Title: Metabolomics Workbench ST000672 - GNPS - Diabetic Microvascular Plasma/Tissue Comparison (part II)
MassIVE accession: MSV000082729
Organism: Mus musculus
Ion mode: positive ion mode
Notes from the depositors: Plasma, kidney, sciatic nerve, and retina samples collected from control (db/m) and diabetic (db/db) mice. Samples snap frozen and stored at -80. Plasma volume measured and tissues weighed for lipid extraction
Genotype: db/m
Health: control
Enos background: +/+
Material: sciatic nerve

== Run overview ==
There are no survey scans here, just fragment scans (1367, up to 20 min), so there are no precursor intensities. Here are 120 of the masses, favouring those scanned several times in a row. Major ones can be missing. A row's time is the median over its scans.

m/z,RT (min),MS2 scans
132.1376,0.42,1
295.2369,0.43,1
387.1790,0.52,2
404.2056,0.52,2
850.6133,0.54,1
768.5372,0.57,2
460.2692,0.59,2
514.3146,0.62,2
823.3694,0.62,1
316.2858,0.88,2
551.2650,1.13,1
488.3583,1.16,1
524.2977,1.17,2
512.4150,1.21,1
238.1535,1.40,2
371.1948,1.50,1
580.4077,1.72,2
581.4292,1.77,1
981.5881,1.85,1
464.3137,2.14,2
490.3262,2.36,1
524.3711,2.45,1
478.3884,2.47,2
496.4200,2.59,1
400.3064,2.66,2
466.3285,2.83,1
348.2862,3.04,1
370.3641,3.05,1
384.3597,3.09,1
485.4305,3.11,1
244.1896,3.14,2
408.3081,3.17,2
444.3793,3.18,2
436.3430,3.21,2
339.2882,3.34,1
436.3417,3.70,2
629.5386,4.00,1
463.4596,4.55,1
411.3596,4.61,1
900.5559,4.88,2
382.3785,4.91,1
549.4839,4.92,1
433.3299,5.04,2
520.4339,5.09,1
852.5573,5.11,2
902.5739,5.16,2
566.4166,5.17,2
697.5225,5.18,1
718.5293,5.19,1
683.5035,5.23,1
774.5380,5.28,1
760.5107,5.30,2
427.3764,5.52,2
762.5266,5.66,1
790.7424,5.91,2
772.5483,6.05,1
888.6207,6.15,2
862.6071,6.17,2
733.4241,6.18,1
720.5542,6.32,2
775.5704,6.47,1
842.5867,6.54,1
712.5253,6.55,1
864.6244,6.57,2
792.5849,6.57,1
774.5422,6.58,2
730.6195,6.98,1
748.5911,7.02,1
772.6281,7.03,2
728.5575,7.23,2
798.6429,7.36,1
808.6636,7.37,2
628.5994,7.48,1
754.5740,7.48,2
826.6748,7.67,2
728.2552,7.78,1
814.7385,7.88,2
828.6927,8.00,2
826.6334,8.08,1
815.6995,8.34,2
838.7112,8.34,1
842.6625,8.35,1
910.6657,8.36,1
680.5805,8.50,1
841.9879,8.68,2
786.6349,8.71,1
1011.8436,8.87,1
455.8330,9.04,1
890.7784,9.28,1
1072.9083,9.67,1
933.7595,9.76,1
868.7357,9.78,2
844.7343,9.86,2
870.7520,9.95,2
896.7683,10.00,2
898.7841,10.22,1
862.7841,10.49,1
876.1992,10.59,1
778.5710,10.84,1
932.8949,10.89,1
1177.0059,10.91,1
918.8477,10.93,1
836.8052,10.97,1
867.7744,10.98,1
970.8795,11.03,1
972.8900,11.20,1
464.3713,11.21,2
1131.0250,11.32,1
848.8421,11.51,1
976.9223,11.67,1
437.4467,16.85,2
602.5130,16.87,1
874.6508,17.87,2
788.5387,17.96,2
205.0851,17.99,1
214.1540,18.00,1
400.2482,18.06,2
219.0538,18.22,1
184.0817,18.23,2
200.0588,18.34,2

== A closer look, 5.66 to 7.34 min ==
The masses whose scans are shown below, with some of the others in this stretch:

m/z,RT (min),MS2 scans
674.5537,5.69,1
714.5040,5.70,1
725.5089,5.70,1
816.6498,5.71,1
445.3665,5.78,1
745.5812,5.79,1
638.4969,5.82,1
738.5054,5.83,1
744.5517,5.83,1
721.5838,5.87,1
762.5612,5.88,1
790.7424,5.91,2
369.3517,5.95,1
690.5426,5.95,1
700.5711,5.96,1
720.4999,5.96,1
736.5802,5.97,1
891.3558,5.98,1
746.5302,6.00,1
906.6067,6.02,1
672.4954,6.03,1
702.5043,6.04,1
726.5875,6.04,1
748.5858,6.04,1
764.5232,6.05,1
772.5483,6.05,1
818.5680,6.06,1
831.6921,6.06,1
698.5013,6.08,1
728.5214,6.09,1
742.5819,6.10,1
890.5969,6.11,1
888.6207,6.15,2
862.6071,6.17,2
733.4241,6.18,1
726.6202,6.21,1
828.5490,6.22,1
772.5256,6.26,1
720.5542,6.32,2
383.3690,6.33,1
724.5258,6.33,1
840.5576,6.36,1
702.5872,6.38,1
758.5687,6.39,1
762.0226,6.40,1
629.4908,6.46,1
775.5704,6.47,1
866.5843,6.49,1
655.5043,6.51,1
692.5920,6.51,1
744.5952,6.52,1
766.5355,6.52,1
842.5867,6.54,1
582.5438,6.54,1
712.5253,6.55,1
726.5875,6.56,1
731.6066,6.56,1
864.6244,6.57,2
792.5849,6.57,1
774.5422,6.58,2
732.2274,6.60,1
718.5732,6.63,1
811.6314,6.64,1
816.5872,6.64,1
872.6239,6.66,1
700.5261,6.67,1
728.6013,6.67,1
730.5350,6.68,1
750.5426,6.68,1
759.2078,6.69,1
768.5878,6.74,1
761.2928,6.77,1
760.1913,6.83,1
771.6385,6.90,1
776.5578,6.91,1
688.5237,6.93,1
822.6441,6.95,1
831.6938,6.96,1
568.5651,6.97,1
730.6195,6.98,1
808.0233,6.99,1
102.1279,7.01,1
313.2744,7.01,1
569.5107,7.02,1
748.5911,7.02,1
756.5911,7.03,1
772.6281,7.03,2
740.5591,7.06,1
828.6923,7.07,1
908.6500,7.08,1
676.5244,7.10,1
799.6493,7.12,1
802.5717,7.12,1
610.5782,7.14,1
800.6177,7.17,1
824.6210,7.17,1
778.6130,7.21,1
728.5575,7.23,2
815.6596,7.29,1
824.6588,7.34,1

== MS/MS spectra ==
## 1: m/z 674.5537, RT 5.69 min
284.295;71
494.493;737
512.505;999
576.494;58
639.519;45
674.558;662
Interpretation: Likely the lipid HexCer 32:0;O2 (C38H75NO8, [M+H]+). Estimated probability 0.72.
Fragment ions:
  284.295: C18H38NO+
  494.493: C32H64NO2+ loss of C6H12O6
  512.505: C32H66NO3+ loss of C6H10O5
  639.519: C38H71O7+ loss of H2O + NH3
  674.558: precursor

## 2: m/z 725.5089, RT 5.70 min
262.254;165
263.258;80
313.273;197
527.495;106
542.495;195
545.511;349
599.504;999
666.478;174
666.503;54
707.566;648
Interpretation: Ion C41H74O8P+, likely [M+H]+ of C41H73O8P; structure open. Estimated probability 0.71.
Ranked candidates for C41H73O8P [M+H]+:
  CCCCCC=CCC=CCC=CCC=CCCCC(=O)OC(COC(=O)CCCCCCCCCCCCCCC)COP(=O)(O)OCC 0.45
  CCCCCC=CCC=CCCCCCCCC(=O)OCC(COP(=O)(O)OCC)OC(=O)CCCCCCCC=CCC=CCCCCC 0.09
  CCCCC=CCCCCCCCC(=O)OCC(COP(=O)(O)OCC)OC(=O)CCCCCCCCC=CCC=CCC=CCCCCC 0.03
  CCCCC=CCC=CCCCCCCCC(=O)OCC(COP(=O)(O)OCC)OC(=O)CCCCCCCC=CCC=CCCCCCC 0.03
  other 0.40
Fragment ions:
  313.273: C19H37O3+
  599.504: C39H67O4+ loss of C2H7O4P

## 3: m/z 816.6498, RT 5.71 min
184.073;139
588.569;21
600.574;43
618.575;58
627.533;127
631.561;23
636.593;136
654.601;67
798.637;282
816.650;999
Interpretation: Precursor loses H2O to 798.637, C6H10O5 to 654.601.

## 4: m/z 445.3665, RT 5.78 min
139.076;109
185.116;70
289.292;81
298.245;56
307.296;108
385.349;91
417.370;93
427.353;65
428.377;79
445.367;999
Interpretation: Ion formula C29H49O3+; adduct and structure open. This scan alone may not settle the call.

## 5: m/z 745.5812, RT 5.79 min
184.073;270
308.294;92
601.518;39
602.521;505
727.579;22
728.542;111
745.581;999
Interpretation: Best ion formula, uncertain: C41H82N2O7P+.

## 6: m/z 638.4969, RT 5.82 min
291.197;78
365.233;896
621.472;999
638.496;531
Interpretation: Formula C37H64O7 ([M+NH4]+), rings plus double bonds: 6. No structure assigned.
Fragment ions:
  365.233: C21H33O5+
  621.472: C37H65O7+ loss of NH3
  638.496: precursor

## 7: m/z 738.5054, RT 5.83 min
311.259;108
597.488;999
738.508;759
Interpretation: Ion formula C41H73NO8P+; adduct and structure open. Estimated probability 0.99. Class: Glycerophospholipids.
Fragment ions:
  311.259: C19H35O3+
  597.488: C39H65O4+ loss of C2H8NO4P
  738.508: precursor

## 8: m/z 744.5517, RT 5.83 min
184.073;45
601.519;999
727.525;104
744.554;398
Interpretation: Best ion formula, uncertain: C41H79NO8P+. Estimated probability 0.78. Class: Glycerophospholipids.
Fragment ions:
  184.073: C5H15NO4P+
  601.519: C39H69O4+
  727.525: C41H76O8P+ loss of NH3
  744.554: precursor

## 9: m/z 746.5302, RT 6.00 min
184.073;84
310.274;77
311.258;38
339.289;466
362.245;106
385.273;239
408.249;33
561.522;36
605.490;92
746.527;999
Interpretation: A weak lead: PS O-34:2, C40H76NO9P, [M+H]+. Estimated probability 0.56.
Fragment ions:
  184.073: C5H15NO4P+
  310.274: C19H36NO2+
  311.258: C19H35O3+
  339.289: C21H39O3+
  362.245: C18H37NO4P+
  408.249: C19H39NO6P+
  561.522: C37H69O3+ loss of C3H8NO6P
  605.490: C34H70O6P+ loss of C6H7NO3
  746.527: precursor

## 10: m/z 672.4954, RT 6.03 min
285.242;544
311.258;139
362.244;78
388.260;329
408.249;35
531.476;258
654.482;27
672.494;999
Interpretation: A weak lead: PE O-32:3, C37H70NO7P, [M+H]+. Estimated probability 0.66.
Fragment ions:
  285.242: C17H33O3+
  311.258: C19H35O3+
  362.244: C18H37NO4P+
  388.260: C20H39NO4P+
  408.249: C19H39NO6P+
  531.476: C35H63O3+ loss of C2H8NO4P
  654.482: C37H69NO6P+ loss of H2O
  672.494: precursor

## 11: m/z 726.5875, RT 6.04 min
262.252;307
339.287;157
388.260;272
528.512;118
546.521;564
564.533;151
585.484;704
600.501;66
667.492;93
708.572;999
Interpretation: A weak lead: HexCer 36:2;O2, C42H79NO8, [M+H]+. Estimated probability 0.54.
Fragment ions:
  262.252: C18H32N+
  339.287: C21H39O3+
  528.512: C36H66NO+ loss of C6H14O7
  546.521: C36H68NO2+ loss of C6H12O6
  564.533: C36H70NO3+ loss of C6H10O5
  708.572: C42H78NO7+ loss of H2O

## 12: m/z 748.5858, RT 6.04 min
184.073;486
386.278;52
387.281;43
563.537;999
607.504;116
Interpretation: Best ion formula, uncertain: C41H83NO8P+. Estimated probability 0.88. Class: Glycerophospholipids.
Fragment ions:
  184.073: C5H15NO4P+
  563.537: C37H71O3+ loss of C4H12NO5P
  607.504: C34H72O6P+ loss of C7H11NO2

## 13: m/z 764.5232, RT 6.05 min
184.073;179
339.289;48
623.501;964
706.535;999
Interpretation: Ion formula C43H75NO8P+; adduct and structure open.

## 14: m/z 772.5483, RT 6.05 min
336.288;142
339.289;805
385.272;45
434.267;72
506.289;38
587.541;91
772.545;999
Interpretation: A weak lead: PS O-36:3, C42H78NO9P, [M+H]+. Estimated probability 0.59.
Fragment ions:
  336.288: C21H38NO2+
  339.289: C21H39O3+
  434.267: C21H41NO6P+
  506.289: C24H45NO8P+
  587.541: C39H71O3+ loss of C3H8NO6P
  772.545: precursor

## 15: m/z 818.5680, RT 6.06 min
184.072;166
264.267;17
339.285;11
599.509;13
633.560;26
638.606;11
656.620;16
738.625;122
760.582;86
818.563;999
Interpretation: Best ion formula, uncertain: C47H81NO8P+. This scan alone may not settle the call. Estimated probability 0.71.
Fragment ions:
  184.072: C5H15NO4P+
  264.267: C18H34N+
  818.563: precursor

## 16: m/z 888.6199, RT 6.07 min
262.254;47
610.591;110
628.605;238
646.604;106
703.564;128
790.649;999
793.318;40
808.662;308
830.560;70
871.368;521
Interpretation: Ion formula C48H90NO11S+; adduct and structure open.

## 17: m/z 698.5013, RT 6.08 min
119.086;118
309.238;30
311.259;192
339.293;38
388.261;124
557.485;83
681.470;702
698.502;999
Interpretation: A weak lead: PE O-34:5, C39H70NO7P, [M+H]+. The selected precursor is its M+2 isotope peak. Estimated probability 0.64.

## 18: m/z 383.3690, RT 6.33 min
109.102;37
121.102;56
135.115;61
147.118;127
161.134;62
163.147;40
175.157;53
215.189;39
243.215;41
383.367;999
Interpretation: Not annotated.

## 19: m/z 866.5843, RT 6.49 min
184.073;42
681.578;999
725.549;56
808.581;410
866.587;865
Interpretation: PS 42:5, C48H84NO10P, [M+H]+; phosphatidylserine by its class-specific fragments.
Fragment ions:
  725.549: C42H78O7P+ loss of C6H7NO3
  808.581: C46H83NO8P+ loss of C2H2O2
  866.587: precursor

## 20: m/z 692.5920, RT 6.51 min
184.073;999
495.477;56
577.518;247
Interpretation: Formula candidates: C39H83NO6P+ 0.41.

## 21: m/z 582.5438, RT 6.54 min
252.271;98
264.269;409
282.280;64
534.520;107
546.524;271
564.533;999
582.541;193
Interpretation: Lipid Cer 36:1;O3 (C36H71NO4, [M+H]+); chains and positions are not fixed. Estimated probability 0.97.
Fragment ions:
  264.269: C18H34N+
  282.280: C18H36NO+
  546.524: C36H68NO2+ loss of 2 H2O
  564.533: C36H70NO3+ loss of H2O
  582.541: precursor

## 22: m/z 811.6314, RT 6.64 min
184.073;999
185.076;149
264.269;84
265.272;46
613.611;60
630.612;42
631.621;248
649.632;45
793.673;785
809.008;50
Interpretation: Best ion formula, uncertain: C46H88N2O7P+. Estimated probability 0.65.
Fragment ions:
  184.073: C5H15NO4P+
  264.269: C18H34N+

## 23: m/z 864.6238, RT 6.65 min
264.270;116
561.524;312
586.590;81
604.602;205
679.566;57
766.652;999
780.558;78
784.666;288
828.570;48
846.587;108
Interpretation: Ion C46H90NO11S+, likely [M+H]+ of C46H89NO11S; structure open. Estimated probability 0.96. Class: Sphingolipids.
Fragment ions:
  561.524: C37H69O3+
  586.590: C40H76NO+
  604.602: C40H78NO2+
  766.652: C46H88NO7+ loss of H2O4S
  784.666: C46H90NO8+ loss of SO3
  846.587: C46H86O11S+•

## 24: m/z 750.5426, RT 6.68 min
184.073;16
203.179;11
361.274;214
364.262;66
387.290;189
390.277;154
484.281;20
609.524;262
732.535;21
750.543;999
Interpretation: Ion formula C43H77NO7P+; adduct and structure open. Estimated probability 0.99.
Fragment ions:
  184.073: C5H15NO4P+
  203.179: C15H23+
  361.274: C23H37O3+
  387.290: C25H39O3+
  484.281: C25H43NO6P+
  609.524: C41H69O3+ loss of C2H8NO4P
  732.535: C43H75NO6P+ loss of H2O
  750.543: precursor

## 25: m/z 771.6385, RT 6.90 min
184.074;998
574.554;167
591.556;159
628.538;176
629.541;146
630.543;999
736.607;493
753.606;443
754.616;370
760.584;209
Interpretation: Lipid: SM 39:2;O2 (C44H87N2O6P, [M+H]+).
Fragment ions:
  184.074: C5H15NO4P+
  574.554: C38H72NO2+ loss of C6H16NO4P
  591.556: C34H76N2O3P+ loss of C10H12O3
  753.606: C44H84NO6P+•

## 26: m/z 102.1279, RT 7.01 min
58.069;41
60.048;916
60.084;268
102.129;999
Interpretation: Best ion formula, uncertain: C6H16N+.

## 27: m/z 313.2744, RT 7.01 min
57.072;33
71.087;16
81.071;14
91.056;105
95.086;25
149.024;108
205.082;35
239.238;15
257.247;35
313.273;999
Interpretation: Best ion formula, uncertain: C19H37O3+. Possibly formed in the source.

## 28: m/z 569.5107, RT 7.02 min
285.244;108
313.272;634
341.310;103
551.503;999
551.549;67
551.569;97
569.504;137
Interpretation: Ion formula C35H69O5+; adduct and structure open. Estimated probability 1.00.
Fragment ions:
  285.244: C17H33O3+
  313.272: C19H37O3+
  551.503: C35H67O4+ loss of H2O

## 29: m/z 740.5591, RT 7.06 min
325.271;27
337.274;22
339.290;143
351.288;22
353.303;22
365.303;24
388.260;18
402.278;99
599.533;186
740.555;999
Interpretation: Best ion formula, uncertain: C42H79NO7P+.
Fragment ions:
  325.271: C20H37O3+
  337.274: C21H37O3+
  339.290: C21H39O3+
  351.288: C22H39O3+
  353.303: C22H41O3+
  365.303: C23H41O3+
  388.260: C20H39NO4P+
  740.555: precursor

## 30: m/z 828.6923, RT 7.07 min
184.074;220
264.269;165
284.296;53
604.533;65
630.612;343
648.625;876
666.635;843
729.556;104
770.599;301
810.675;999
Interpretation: Best ion formula, uncertain: C48H94NO9+. Estimated probability 0.54.
Fragment ions:
  264.269: C18H34N+
  284.296: C18H38NO+
  630.612: C46H78+•
  648.625: C42H82NO3+ loss of C6H12O6
  666.635: C42H84NO4+ loss of C6H10O5

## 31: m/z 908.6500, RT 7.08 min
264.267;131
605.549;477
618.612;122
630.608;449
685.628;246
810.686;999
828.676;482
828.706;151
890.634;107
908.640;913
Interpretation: Likely the lipid SHexCer 42:1;O3 (C48H93NO12S, [M+H]+). Estimated probability 0.81.
Fragment ions:
  264.267: C18H34N+
  605.549: C39H73O4+
  685.628: C46H85OS+
  810.686: C48H92NO8+ loss of H2O4S
  890.634: C48H92NO11S+ loss of H2O
  908.640: precursor

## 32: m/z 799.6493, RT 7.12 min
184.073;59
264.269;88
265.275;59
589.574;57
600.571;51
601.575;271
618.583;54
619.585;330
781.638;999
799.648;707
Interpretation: Precursor loses H2O to 781.638, C6H12O6 to 619.585.

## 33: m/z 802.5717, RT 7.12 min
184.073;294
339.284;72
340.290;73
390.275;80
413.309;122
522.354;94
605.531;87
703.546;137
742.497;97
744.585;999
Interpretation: Best ion formula, uncertain: C47H81NO7P+. This scan alone may not settle the call. Estimated probability 0.87.
Fragment ions:
  184.073: C5H15NO4P+
  390.275: C20H41NO4P+
  413.309: C30H39N+•

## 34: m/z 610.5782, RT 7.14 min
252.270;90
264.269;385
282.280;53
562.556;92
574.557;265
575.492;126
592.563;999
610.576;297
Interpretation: Ion C38H76NO4+, likely [M+H]+ of C38H75NO4; structure open. This scan alone may not settle the call. Estimated probability 0.84.
Fragment ions:
  252.270: C17H34N+
  264.269: C18H34N+
  282.280: C18H36NO+
  562.556: C37H72NO2+ loss of CH4O2
  574.557: C38H72NO2+ loss of 2 H2O
  592.563: C38H74NO3+ loss of H2O
  610.576: precursor

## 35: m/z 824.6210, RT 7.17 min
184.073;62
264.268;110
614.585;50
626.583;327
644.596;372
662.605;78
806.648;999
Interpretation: Best ion formula, uncertain: C47H87NO8P+.

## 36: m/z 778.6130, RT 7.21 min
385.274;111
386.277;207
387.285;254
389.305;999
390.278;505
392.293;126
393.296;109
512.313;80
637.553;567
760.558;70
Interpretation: Likely the lipid HexCer 38:1;O2 (C44H85NO8, [M+Na]+). This ion alone may not settle the call. Estimated probability 0.74.
Fragment ions:
  385.274: C25H37O3+
  387.285: C23H40NaO3+
  389.305: C25H41O3+
  393.296: C22H42NaO4+

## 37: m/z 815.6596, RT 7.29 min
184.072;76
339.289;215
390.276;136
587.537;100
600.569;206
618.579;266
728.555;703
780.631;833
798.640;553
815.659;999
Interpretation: Best ion formula, uncertain: C46H92N2O7P+. Estimated probability 0.71.
Fragment ions:
  339.289: C21H39O3+
  600.569: C40H74NO2+
  618.579: C40H76NO3+ loss of C6H16NO4P
  728.555: C41H79NO7P+ loss of C5H13N
  798.640: C46H89NO7P+ loss of NH3
  815.659: precursor

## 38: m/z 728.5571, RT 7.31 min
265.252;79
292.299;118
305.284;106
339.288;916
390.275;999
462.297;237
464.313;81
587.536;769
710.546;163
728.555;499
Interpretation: Ion formula C41H79NO7P+; adduct and structure open. Estimated probability 1.00.
Fragment ions:
  265.252: C18H33O+
  292.299: C20H38N+
  305.284: C21H37O+
  339.288: C21H39O3+
  390.275: C20H41NO4P+
  462.297: C23H45NO6P+
  464.313: C23H47NO6P+
  587.536: C39H71O3+ loss of C2H8NO4P
  710.546: C41H77NO6P+ loss of H2O
  728.555: precursor

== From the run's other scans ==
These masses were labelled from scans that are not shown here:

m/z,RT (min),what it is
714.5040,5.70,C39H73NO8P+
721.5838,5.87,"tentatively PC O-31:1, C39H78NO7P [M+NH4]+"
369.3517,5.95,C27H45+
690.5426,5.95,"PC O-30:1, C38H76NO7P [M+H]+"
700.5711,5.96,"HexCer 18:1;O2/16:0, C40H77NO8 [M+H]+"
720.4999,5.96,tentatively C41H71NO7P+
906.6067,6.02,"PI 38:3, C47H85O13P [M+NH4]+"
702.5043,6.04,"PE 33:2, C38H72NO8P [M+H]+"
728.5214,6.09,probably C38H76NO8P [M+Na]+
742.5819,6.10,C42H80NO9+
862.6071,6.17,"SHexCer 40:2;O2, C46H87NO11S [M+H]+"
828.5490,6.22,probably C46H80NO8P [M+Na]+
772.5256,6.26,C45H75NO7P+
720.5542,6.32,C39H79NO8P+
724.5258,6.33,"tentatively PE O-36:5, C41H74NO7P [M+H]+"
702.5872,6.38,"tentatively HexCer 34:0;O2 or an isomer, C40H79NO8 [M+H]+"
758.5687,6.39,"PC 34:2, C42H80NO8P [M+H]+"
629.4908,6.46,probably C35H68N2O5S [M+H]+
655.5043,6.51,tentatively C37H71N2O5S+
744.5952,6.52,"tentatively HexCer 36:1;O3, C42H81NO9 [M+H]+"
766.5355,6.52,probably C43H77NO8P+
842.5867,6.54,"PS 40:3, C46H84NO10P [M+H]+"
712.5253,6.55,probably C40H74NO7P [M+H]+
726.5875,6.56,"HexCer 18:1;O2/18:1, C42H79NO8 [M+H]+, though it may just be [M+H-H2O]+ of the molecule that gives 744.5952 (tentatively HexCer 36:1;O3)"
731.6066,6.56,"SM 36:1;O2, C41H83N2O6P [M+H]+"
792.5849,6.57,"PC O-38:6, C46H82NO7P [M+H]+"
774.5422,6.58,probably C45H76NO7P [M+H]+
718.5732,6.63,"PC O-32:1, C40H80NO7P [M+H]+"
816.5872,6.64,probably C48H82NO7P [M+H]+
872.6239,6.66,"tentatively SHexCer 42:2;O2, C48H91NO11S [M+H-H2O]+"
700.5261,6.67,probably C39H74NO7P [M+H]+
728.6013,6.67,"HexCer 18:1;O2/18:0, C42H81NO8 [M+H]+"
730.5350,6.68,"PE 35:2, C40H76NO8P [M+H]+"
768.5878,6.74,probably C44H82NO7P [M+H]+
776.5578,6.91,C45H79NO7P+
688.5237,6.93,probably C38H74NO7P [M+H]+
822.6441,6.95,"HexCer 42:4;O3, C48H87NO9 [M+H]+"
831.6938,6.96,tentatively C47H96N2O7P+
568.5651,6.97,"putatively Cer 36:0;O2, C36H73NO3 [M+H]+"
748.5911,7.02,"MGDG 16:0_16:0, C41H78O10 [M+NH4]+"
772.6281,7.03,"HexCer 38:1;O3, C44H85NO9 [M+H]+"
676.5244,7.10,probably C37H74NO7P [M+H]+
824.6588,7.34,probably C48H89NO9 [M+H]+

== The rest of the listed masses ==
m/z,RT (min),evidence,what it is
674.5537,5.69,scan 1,"likely HexCer 32:0;O2, C38H75NO8 [M+H]+"
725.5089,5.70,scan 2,probably C41H73O8P [M+H]+
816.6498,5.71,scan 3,unlabelled
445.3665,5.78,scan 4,probably C29H49O3+
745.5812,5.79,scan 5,tentatively C41H82N2O7P+
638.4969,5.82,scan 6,probably C37H64O7 [M+NH4]+
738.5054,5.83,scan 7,C41H73NO8P+
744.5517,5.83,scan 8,tentatively C41H79NO8P+
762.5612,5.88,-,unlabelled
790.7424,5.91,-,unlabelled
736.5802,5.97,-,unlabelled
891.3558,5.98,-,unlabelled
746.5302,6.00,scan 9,"tentatively PS O-34:2, C40H76NO9P [M+H]+"
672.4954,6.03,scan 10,"tentatively PE O-32:3, C37H70NO7P [M+H]+"
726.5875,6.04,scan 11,"tentatively HexCer 36:2;O2, C42H79NO8 [M+H]+"
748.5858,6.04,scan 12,tentatively C41H83NO8P+
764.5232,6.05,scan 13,probably C43H75NO8P+
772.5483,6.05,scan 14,"tentatively PS O-36:3, C42H78NO9P [M+H]+"
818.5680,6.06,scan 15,tentatively C47H81NO8P+
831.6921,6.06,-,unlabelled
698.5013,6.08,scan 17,perhaps an isotope peak of C39H71NO7P+
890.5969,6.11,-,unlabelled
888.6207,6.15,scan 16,probably C48H90NO11S+
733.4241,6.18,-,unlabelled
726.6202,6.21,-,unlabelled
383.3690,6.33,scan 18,unlabelled
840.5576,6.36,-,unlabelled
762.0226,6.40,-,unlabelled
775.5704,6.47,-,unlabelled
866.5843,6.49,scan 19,"PS 42:5, C48H84NO10P [M+H]+"
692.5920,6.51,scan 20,unlabelled
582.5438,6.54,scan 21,"Cer 36:1;O3, C36H71NO4 [M+H]+"
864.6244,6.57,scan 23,probably C46H89NO11S [M+H]+
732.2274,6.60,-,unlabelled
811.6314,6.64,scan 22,tentatively C46H88N2O7P+
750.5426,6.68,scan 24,C43H77NO7P+
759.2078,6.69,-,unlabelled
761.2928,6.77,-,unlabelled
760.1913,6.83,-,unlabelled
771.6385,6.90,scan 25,"SM 39:2;O2, C44H87N2O6P [M+H]+"
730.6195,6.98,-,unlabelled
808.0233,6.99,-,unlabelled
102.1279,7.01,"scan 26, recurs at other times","tentatively C6H16N+ (perhaps background, or a peak's tail)"
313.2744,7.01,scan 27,tentatively C19H37O3+
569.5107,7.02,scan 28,C35H69O5+
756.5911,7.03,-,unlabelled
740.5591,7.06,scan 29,tentatively C42H79NO7P+
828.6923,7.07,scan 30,tentatively C48H94NO9+
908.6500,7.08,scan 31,"likely SHexCer 42:1;O3, C48H93NO12S [M+H]+"
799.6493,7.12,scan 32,unlabelled
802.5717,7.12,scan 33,tentatively C47H81NO7P+
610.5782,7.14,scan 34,probably C38H75NO4 [M+H]+
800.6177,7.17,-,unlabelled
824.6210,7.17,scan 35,tentatively C47H87NO8P+
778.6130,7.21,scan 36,"likely HexCer 38:1;O2, C44H85NO8 [M+Na]+"
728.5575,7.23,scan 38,C41H79NO7P+
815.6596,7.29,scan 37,tentatively C46H92N2O7P+